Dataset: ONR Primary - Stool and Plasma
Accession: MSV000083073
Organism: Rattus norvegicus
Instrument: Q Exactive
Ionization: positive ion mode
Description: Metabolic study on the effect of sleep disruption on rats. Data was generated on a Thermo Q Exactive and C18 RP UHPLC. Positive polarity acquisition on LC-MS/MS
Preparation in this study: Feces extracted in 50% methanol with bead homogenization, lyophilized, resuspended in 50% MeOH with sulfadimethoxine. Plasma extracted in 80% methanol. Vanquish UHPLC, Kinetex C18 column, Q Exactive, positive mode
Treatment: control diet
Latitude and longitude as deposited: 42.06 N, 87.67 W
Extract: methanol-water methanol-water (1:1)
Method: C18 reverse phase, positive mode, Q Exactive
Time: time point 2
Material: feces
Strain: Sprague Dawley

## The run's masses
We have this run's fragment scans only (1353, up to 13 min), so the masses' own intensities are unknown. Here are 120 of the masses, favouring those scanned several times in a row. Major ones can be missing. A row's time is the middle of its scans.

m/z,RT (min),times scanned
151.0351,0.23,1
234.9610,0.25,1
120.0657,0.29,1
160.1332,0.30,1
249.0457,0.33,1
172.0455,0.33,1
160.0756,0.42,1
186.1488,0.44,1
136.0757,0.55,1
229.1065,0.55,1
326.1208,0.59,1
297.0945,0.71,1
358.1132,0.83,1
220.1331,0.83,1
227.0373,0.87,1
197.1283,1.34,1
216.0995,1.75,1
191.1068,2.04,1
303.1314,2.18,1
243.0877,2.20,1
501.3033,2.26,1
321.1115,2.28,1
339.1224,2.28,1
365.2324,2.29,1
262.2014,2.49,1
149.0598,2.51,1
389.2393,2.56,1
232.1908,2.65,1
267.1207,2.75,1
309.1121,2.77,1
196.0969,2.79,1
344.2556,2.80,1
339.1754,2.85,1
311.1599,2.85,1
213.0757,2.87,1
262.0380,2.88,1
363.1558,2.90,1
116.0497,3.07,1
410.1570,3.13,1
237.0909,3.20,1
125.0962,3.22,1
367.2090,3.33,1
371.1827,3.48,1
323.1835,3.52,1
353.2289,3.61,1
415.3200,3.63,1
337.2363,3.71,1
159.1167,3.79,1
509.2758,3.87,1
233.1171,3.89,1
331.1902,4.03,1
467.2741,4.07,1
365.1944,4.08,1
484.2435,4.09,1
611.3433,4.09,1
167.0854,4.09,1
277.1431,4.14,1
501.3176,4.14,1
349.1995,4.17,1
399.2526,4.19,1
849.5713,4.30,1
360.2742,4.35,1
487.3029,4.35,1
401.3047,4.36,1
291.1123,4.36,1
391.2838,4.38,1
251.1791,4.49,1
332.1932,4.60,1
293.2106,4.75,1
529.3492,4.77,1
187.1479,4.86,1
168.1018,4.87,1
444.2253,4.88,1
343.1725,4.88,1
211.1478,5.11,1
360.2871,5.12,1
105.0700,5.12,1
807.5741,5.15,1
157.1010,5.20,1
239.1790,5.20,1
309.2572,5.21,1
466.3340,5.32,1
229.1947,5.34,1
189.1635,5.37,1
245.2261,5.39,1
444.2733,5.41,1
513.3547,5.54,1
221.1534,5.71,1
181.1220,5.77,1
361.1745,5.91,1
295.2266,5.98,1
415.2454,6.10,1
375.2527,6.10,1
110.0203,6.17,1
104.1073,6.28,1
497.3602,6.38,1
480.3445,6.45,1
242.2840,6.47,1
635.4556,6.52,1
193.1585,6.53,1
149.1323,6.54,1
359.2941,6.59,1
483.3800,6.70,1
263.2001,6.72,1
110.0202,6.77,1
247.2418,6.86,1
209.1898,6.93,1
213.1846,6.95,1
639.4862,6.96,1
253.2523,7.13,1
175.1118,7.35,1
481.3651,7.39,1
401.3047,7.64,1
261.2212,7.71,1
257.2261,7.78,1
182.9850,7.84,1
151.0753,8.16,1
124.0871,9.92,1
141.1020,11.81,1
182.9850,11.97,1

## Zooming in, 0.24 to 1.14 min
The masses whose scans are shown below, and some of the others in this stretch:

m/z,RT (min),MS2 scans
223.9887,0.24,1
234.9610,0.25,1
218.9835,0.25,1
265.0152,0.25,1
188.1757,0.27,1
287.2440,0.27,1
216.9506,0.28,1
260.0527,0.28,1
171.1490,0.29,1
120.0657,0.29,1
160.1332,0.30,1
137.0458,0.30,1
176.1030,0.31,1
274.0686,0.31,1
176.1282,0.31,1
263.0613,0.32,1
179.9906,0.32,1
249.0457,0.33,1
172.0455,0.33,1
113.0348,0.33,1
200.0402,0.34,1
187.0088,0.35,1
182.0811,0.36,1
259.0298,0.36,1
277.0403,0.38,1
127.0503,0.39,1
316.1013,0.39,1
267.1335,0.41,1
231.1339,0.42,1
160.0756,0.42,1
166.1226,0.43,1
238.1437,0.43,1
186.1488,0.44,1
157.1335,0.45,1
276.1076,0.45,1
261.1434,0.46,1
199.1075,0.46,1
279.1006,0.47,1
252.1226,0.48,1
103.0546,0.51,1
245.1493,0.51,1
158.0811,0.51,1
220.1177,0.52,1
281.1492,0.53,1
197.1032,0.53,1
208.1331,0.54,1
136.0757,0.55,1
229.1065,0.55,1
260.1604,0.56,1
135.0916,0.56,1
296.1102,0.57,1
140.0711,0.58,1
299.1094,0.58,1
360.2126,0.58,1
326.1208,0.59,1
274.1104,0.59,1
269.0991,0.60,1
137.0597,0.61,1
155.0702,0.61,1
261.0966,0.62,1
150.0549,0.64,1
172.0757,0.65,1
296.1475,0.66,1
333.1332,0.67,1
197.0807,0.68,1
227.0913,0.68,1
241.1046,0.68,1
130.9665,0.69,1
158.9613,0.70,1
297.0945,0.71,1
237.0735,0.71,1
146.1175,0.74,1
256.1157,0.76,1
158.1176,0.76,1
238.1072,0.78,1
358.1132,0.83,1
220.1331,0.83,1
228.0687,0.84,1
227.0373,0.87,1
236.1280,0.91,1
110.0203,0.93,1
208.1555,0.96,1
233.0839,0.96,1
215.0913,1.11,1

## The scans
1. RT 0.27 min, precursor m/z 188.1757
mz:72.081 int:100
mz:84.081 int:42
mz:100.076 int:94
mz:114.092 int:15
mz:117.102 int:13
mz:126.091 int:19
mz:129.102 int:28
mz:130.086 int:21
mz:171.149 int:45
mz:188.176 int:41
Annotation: C9H21N3O, seen as [M+H]+. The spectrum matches N1-Acetylspermidine, CC(=O)NCCCNCCCCN (MSI level 2).
Peak formulas, by exact mass: 72.081 C4H10N+ from *CCCCN; 84.081 C5H10N+ (loss of C4H12N2O); 100.076 C5H10NO+ from *CCCNC(C)=O; 114.092 C6H12NO+ (loss of C3H10N2); 117.102 C5H13N2O+ from *NCCCNC(C)=O; 129.102 C6H13N2O+ from *CNCCCNC(C)=O; 171.149 C9H19N2O+ (loss of NH3); 188.176 C9H22N3O+ precursor

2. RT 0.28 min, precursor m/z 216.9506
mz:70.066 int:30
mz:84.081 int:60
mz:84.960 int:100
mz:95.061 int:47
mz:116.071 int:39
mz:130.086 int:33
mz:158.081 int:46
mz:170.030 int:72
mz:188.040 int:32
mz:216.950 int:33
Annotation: Reads as inorganic or metal-containing ion. This scan alone may not settle the call.

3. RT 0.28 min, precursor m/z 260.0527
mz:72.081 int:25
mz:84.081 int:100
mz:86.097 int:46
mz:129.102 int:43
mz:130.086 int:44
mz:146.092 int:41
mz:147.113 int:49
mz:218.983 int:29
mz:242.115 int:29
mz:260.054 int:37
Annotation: Ion formula probably C8H15KNO6+. This ion alone may not settle the call.

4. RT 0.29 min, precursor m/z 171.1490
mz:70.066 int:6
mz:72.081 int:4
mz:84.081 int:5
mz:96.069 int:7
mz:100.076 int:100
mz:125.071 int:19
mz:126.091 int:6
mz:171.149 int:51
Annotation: Comes out with scan 1, and the two masses fit one molecule, C9H21N3O, as [M+H]+ there and [M+H-NH3]+ here. So this ion is probably C9H19N2O+.
Peak formulas, by exact mass: 70.066 C4H8N+ (loss of C5H11NO); 72.081 C4H10N+ (loss of C5H9NO); 84.081 C5H10N+ (loss of C4H9NO); 100.076 C5H10NO+ (loss of C4H9N); 126.091 C7H12NO+ (loss of C2H7N); 171.149 C9H19N2O+ precursor
Possible structures for C9H18N2O [M+H]+ (probability): N-(3-pyrrolidin-1-ylpropyl)acetamide, CC(=O)NCCCN1CCCC1 (in silico): 0.11; something else: 0.89

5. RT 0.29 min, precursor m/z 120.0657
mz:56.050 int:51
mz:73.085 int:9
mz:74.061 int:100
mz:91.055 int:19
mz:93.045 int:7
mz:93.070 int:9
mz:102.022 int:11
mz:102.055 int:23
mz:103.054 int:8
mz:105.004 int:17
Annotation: Tentatively threonine, CC(O)C(N)C(=O)O or a related isomer (C4H9NO3, [M+H]+). This scan alone may not settle the call.
Peak formulas, by exact mass: 56.050 C3H6N+ (loss of CH2O2 + H2O); 74.061 C3H8NO+ (loss of CH2O2); 102.055 C4H8NO2+ (loss of H2O)
Possible structures for C4H9NO3 [M+H]+ (probability): threonine, CC(O)C(N)C(=O)O: 0.41; something else: 0.59

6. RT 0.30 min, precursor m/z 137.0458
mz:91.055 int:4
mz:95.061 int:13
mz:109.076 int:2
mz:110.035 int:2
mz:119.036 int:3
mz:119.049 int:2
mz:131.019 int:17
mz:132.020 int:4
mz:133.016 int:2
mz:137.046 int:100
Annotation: C5H5N4O+; most likely C5H4N4O as [M+H]+. No structure assigned.

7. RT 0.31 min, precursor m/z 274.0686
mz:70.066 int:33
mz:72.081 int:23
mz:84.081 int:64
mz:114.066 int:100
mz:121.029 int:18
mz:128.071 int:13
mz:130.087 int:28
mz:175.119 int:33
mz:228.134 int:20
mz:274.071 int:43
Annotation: Ion formula probably C9H17KNO6+. This ion alone may not settle the call.
Peak formulas, by exact mass: 70.066 C4H8N+; 72.081 C4H10N+; 84.081 C5H10N+ (loss of C4H7KO6); 121.029 C7H5O2+; 128.071 C6H10NO2+ (loss of C3H7KO4); 130.087 C6H12NO2+ (loss of C3H5KO4); 274.071 C9H17KNO6+ precursor

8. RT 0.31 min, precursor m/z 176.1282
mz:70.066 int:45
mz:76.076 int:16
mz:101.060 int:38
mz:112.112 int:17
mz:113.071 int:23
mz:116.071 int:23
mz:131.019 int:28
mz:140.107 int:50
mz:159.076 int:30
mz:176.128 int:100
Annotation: [M+H]+ of C8H17NO3; best candidate, uncertain: 5-(2-hydroxypropylamino)pentanoic acid, CC(O)CNCCCCC(=O)O.
Peak formulas, by exact mass: 70.066 C4H8N+ (loss of C4H10O3); 76.076 C3H10NO+ (loss of C5H8O2); 101.060 C5H9O2+ (loss of C3H9NO); 112.112 C7H14N+ (loss of CH2O2 + H2O); 116.071 C5H10NO2+ (loss of C3H8O); 140.107 C8H14NO+ (loss of 2 H2O); 176.128 C8H18NO3+ precursor
Possible structures for C8H17NO3 [M+H]+ (probability): 5-(2-hydroxypropylamino)pentanoic acid, CC(O)CNCCCCC(=O)O: 0.60; 5-(3-hydroxypropylamino)pentanoic acid, O=C(O)CCCCNCCCO: 0.09; something else: 0.31

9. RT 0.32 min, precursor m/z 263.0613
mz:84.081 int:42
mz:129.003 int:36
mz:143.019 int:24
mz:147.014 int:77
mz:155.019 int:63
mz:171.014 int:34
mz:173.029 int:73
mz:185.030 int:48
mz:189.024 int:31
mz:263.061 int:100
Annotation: Unknown.

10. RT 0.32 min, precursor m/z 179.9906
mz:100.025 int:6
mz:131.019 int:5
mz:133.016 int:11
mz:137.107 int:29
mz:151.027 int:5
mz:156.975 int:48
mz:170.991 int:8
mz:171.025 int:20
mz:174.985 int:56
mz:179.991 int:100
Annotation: Reads as inorganic or metal-containing ion. This scan alone may not settle the call.

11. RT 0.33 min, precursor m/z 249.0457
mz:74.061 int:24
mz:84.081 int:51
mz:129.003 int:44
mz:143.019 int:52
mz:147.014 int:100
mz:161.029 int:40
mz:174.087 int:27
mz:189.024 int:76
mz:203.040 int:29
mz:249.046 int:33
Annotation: Losses from the precursor: CH2O2 to 203.040, C2H4O2 to 189.024.

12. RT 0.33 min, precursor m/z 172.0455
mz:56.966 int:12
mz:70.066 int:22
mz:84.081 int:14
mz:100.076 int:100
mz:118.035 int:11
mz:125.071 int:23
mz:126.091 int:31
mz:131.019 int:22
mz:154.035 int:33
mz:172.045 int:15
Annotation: Losses from the precursor: H2O to 154.035.

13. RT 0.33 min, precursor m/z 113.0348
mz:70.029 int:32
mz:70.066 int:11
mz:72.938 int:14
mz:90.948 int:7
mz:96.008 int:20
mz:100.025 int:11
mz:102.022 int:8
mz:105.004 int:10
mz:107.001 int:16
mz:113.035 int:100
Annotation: C4H5N2O2+; most likely C4H4N2O2 as [M+H]+. No structure assigned.

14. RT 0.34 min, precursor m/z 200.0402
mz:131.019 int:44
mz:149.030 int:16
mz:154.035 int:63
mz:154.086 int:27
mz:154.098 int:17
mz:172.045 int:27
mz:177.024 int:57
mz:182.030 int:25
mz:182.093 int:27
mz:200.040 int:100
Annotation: Losses from the precursor: H2O to 182.030, CO to 172.045, CH2O2 to 154.035.

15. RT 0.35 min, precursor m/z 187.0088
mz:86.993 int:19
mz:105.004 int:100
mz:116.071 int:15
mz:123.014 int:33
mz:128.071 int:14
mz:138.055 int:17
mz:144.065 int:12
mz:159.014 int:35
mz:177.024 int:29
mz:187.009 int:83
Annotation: Losses from the precursor: CO to 159.014.

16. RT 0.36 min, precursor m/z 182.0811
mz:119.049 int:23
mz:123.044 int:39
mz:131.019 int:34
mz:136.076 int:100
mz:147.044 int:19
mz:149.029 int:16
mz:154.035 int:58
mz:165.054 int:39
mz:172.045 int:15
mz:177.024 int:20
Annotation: [M+H]+ of C9H11NO3, probably Tyrosine, NC(Cc1ccc(O)cc1)C(=O)O. Class: Carboxylic acids and derivatives.
Peak formulas, by exact mass: 119.049 C8H7O+ (loss of CH5NO2); 123.044 C7H7O2+ (loss of C2H5NO); 136.076 C8H10NO+ tyrosine immonium; 147.044 C9H7O2+ (loss of H2O + NH3); 165.054 C9H9O3+ (loss of NH3)
Possible structures for C9H11NO3 [M+H]+ (probability): Tyrosine, NC(Cc1ccc(O)cc1)C(=O)O: 0.81; something else: 0.19

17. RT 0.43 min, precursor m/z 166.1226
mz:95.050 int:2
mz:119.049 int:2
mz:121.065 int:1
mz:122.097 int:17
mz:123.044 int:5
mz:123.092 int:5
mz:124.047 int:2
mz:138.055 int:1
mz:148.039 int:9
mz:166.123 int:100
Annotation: Composition C10H16NO+; not identified further.

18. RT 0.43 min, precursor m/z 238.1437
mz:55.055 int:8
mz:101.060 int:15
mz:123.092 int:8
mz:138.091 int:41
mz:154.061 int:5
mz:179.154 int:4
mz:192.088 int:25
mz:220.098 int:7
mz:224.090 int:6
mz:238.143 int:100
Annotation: Composition C13H20NO3+; not identified further. This scan alone may not settle the call.
Peak formulas, by exact mass: 55.055 C4H7+ (loss of C9H13NO3); 101.060 C5H9O2+ (loss of C8H11NO); 138.091 C8H12NO+ (loss of C5H8O2); 238.143 C13H20NO3+ precursor
Possible structures for C13H19NO3 [M+H]+ (probability): 7-Angelylretronecine, CC=C(C)C(=O)OC1CCN2CC=C(CO)C12: 0.34; CC=C(C)C(=O)OCC1=CCN2CCC(O)C12: 0.07; CC=C(C)C(=O)OCC1=CCN2CC(O)CC12: 0.05; CC=C(C)C(=O)OC1CC2C(CO)=CCN2C1: 0.04; something else: 0.50

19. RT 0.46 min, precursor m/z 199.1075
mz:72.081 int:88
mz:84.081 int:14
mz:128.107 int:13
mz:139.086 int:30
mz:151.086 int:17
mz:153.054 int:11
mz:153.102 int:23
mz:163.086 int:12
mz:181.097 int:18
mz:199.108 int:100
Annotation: Composition C9H15N2O3+; not identified further. This scan alone may not settle the call.
Peak formulas, by exact mass: 72.081 C4H10N+ (loss of C5H5NO3); 84.081 C5H10N+ (loss of C4H5NO3); 128.107 C7H14NO+ (loss of C2HNO2); 139.086 C7H11N2O+ (loss of C2H4O2); 151.086 C8H11N2O+ (loss of CH4O2); 153.054 C8H9O3+ (loss of CH6N2); 153.102 C8H13N2O+ (loss of CH2O2); 163.086 C9H11N2O+ (loss of 2 H2O); 181.097 C9H13N2O2+ (loss of H2O); 199.108 C9H15N2O3+ precursor

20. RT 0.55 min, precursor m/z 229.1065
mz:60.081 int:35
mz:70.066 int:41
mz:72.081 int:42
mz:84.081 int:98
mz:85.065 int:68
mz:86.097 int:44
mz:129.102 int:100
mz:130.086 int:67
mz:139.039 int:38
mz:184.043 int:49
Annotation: Low-mass fragments fit 139.039 C7H7O3+, 86.097 C5H12N+, 85.065 C5H9O+.

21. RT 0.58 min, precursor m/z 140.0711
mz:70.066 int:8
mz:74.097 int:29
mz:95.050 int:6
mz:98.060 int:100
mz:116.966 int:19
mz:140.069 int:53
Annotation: Losses from the precursor: C2H2O to 98.060. Low-mass fragments fit 98.060 C5H8NO+, 95.050 C6H7O+.

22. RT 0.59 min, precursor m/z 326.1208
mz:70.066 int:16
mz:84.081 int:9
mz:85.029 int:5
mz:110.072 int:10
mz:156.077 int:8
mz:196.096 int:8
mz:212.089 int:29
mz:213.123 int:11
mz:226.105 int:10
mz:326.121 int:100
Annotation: Ion formula probably C13H21NNaO7+. This ion alone may not settle the call.
Peak formulas, by exact mass: 70.066 C4H8N+; 84.081 C5H10N+; 85.029 C4H5O2+; 196.096 C10H14NO3+ (loss of C3H7NaO4); 212.089 C8H15NNaO4+ (loss of C5H6O3); 226.105 C9H17NNaO4+ (loss of C4H4O3); 326.121 C13H21NNaO7+ precursor

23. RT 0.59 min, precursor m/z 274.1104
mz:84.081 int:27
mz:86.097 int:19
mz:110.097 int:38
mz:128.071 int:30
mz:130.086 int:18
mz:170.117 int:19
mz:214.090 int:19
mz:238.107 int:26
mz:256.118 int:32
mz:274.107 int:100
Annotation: Losses from the precursor: C2H4O2 to 214.090. Low-mass fragments fit 170.117 C9H16NO2+, 130.086 C6H12NO2+, 128.071 C6H10NO2+, 110.097 C7H12N+, 86.097 C5H12N+, 84.081 C5H10N+.

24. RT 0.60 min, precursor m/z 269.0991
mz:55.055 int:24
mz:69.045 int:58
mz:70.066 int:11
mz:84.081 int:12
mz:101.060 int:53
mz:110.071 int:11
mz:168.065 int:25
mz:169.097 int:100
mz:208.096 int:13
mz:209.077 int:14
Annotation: Losses from the precursor: C2H4O2 to 209.077. Low-mass fragments fit 110.071 C5H8N3+, 101.060 C5H9O2+.

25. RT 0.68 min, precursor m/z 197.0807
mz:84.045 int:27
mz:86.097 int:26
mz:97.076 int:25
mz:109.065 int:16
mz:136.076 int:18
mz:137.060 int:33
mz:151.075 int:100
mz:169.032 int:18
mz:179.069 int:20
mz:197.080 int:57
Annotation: Losses from the precursor: H2O to 179.069, CH2O2 to 151.075, C2H4O2 to 137.060. Low-mass fragments fit 137.060 C8H9O2+, 136.076 C8H10NO+, 109.065 C7H9O+.

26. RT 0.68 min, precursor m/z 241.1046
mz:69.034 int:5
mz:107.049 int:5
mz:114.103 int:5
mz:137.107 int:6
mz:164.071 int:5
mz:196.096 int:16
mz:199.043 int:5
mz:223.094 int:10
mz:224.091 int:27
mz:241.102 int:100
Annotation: Losses from the precursor: H2O to 223.094. Low-mass fragments fit 114.103 C5H12N3+.

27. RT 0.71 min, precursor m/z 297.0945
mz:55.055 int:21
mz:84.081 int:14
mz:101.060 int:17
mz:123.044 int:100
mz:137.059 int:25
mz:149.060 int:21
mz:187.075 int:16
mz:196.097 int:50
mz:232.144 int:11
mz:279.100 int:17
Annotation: Low-mass fragments fit 123.044 C7H7O2+, 101.060 C5H9O2+, 84.081 C5H10N+.

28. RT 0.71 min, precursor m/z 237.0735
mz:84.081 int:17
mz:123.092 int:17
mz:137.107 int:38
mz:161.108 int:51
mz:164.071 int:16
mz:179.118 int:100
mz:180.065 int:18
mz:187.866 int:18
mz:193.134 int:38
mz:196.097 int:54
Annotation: Low-mass fragments fit 84.081 C5H10N+.

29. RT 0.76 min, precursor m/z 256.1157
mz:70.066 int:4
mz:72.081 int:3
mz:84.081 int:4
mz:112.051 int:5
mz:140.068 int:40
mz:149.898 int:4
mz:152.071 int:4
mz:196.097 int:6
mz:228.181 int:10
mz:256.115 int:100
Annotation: Low-mass fragments fit 112.051 C4H6N3O+, 84.081 C5H10N+.

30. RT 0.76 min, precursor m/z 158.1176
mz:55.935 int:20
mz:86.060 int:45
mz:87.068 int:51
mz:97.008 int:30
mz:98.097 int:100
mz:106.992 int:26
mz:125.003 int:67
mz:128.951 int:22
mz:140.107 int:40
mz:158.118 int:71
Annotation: C8H16NO2+; most likely C8H15NO2 as [M+H]+. No structure assigned.
Peak formulas, by exact mass: 86.060 C4H8NO+ (loss of C4H8O); 98.097 C6H12N+ (loss of C2H4O2); 140.107 C8H14NO+ (loss of H2O); 158.118 C8H16NO2+ precursor

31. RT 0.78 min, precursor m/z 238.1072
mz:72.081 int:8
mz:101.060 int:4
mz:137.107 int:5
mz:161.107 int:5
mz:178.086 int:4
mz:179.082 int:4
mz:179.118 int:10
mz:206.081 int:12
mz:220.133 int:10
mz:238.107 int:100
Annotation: Ion formula probably C12H16NO4+.

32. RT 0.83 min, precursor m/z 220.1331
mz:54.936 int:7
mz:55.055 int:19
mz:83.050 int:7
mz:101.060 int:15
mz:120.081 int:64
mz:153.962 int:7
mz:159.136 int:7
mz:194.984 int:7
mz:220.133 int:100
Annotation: Ion formula probably C13H18NO2+.
Peak formulas, by exact mass: 55.055 C4H7+ (loss of C9H11NO2); 83.050 C5H7O+ (loss of C8H11NO); 101.060 C5H9O2+ (loss of C8H9N); 120.081 C8H10N+ (loss of C5H8O2); 220.133 C13H18NO2+ precursor

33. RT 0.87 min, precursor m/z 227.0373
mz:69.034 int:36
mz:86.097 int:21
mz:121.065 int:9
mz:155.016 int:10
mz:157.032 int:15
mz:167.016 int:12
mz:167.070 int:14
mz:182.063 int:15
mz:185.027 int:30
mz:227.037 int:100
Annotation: Losses from the precursor: C2H2O to 185.027, C2H4O2 to 167.016. Low-mass fragments fit 121.065 C8H9O+.

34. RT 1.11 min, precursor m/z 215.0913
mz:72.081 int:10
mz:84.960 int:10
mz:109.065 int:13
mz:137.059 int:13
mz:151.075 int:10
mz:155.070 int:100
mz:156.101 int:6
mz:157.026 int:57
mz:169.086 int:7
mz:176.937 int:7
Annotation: C10H15O5+; most likely C10H14O5 as [M+H]+. No structure assigned.
Peak formulas, by exact mass: 109.065 C7H9O+ (loss of C3H6O4); 137.059 C8H9O2+ (loss of C2H6O3); 151.075 C9H11O2+ (loss of CH2O2 + H2O); 155.070 C8H11O3+ (loss of C2H4O2); 169.086 C9H13O3+ (loss of CH2O2)

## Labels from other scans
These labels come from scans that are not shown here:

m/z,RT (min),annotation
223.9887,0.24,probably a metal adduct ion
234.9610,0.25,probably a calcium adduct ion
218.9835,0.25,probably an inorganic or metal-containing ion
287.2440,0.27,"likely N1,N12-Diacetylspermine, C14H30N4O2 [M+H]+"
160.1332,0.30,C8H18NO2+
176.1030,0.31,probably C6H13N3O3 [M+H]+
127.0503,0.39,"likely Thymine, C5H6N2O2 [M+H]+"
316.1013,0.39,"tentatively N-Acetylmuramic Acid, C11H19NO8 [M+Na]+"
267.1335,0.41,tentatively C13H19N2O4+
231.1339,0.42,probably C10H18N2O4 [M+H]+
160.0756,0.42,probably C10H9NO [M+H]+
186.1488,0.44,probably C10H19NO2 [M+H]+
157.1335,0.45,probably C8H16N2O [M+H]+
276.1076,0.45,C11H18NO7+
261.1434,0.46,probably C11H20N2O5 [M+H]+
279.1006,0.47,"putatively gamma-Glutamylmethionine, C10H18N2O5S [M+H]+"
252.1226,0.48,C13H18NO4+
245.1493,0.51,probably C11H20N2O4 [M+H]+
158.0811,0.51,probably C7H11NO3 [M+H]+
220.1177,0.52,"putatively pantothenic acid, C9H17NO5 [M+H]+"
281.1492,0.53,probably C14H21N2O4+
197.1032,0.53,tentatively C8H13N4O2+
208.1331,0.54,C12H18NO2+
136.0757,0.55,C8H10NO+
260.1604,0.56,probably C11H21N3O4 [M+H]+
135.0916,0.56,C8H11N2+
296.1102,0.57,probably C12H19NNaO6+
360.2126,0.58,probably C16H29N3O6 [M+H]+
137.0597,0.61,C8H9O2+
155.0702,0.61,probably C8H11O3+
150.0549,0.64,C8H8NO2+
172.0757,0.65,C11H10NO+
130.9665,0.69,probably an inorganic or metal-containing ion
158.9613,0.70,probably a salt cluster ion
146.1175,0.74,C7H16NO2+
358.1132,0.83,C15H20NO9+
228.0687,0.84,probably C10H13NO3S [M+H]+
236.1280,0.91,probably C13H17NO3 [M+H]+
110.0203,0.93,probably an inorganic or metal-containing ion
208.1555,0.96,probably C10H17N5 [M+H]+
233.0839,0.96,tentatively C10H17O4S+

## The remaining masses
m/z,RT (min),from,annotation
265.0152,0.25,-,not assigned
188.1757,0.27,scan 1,"putatively N1-Acetylspermidine, C9H21N3O [M+H]+"
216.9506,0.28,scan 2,probably an inorganic or metal-containing ion
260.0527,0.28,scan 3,tentatively C8H15KNO6+
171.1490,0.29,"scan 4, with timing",probably [M+H-NH3]+ of the molecule that gives 188.1757 (putatively N1-Acetylspermidine)
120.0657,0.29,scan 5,"tentatively threonine or an isomer, C4H9NO3 [M+H]+"
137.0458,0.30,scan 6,probably C5H4N4O [M+H]+
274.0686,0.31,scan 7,tentatively C9H17KNO6+
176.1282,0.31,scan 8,"tentatively 5-(2-hydroxypropylamino)pentanoic acid, C8H17NO3 [M+H]+"
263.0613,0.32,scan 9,not assigned
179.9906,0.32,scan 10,probably an inorganic or metal-containing ion
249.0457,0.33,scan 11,not assigned
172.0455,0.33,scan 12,not assigned
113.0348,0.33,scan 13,probably C4H4N2O2 [M+H]+
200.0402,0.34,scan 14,not assigned
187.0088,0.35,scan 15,not assigned
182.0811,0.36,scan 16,"likely Tyrosine, C9H11NO3 [M+H]+"
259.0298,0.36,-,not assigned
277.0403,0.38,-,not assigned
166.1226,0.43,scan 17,probably C10H16NO+
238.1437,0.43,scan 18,probably C13H20NO3+
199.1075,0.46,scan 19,probably C9H15N2O3+
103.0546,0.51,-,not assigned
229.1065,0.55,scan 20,not assigned
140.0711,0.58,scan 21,not assigned
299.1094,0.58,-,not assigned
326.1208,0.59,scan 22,tentatively C13H21NNaO7+
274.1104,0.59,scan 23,not assigned
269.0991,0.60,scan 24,not assigned
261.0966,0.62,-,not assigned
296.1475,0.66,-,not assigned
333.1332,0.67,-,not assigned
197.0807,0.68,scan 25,not assigned
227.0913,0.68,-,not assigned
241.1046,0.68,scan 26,not assigned
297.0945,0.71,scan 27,not assigned
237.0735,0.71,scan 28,not assigned
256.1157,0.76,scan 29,not assigned
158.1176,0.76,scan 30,probably C8H15NO2 [M+H]+
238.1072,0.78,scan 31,tentatively C12H16NO4+
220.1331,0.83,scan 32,tentatively C13H18NO2+
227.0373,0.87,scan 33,not assigned
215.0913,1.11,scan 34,probably C10H14O5 [M+H]+

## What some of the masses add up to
- At 0.27 min, 2 masses probably come from one molecule, putatively N1-Acetylspermidine (C9H21N3O): 188.1757 [M+H]+ and 171.1490 [M+H-NH3]+.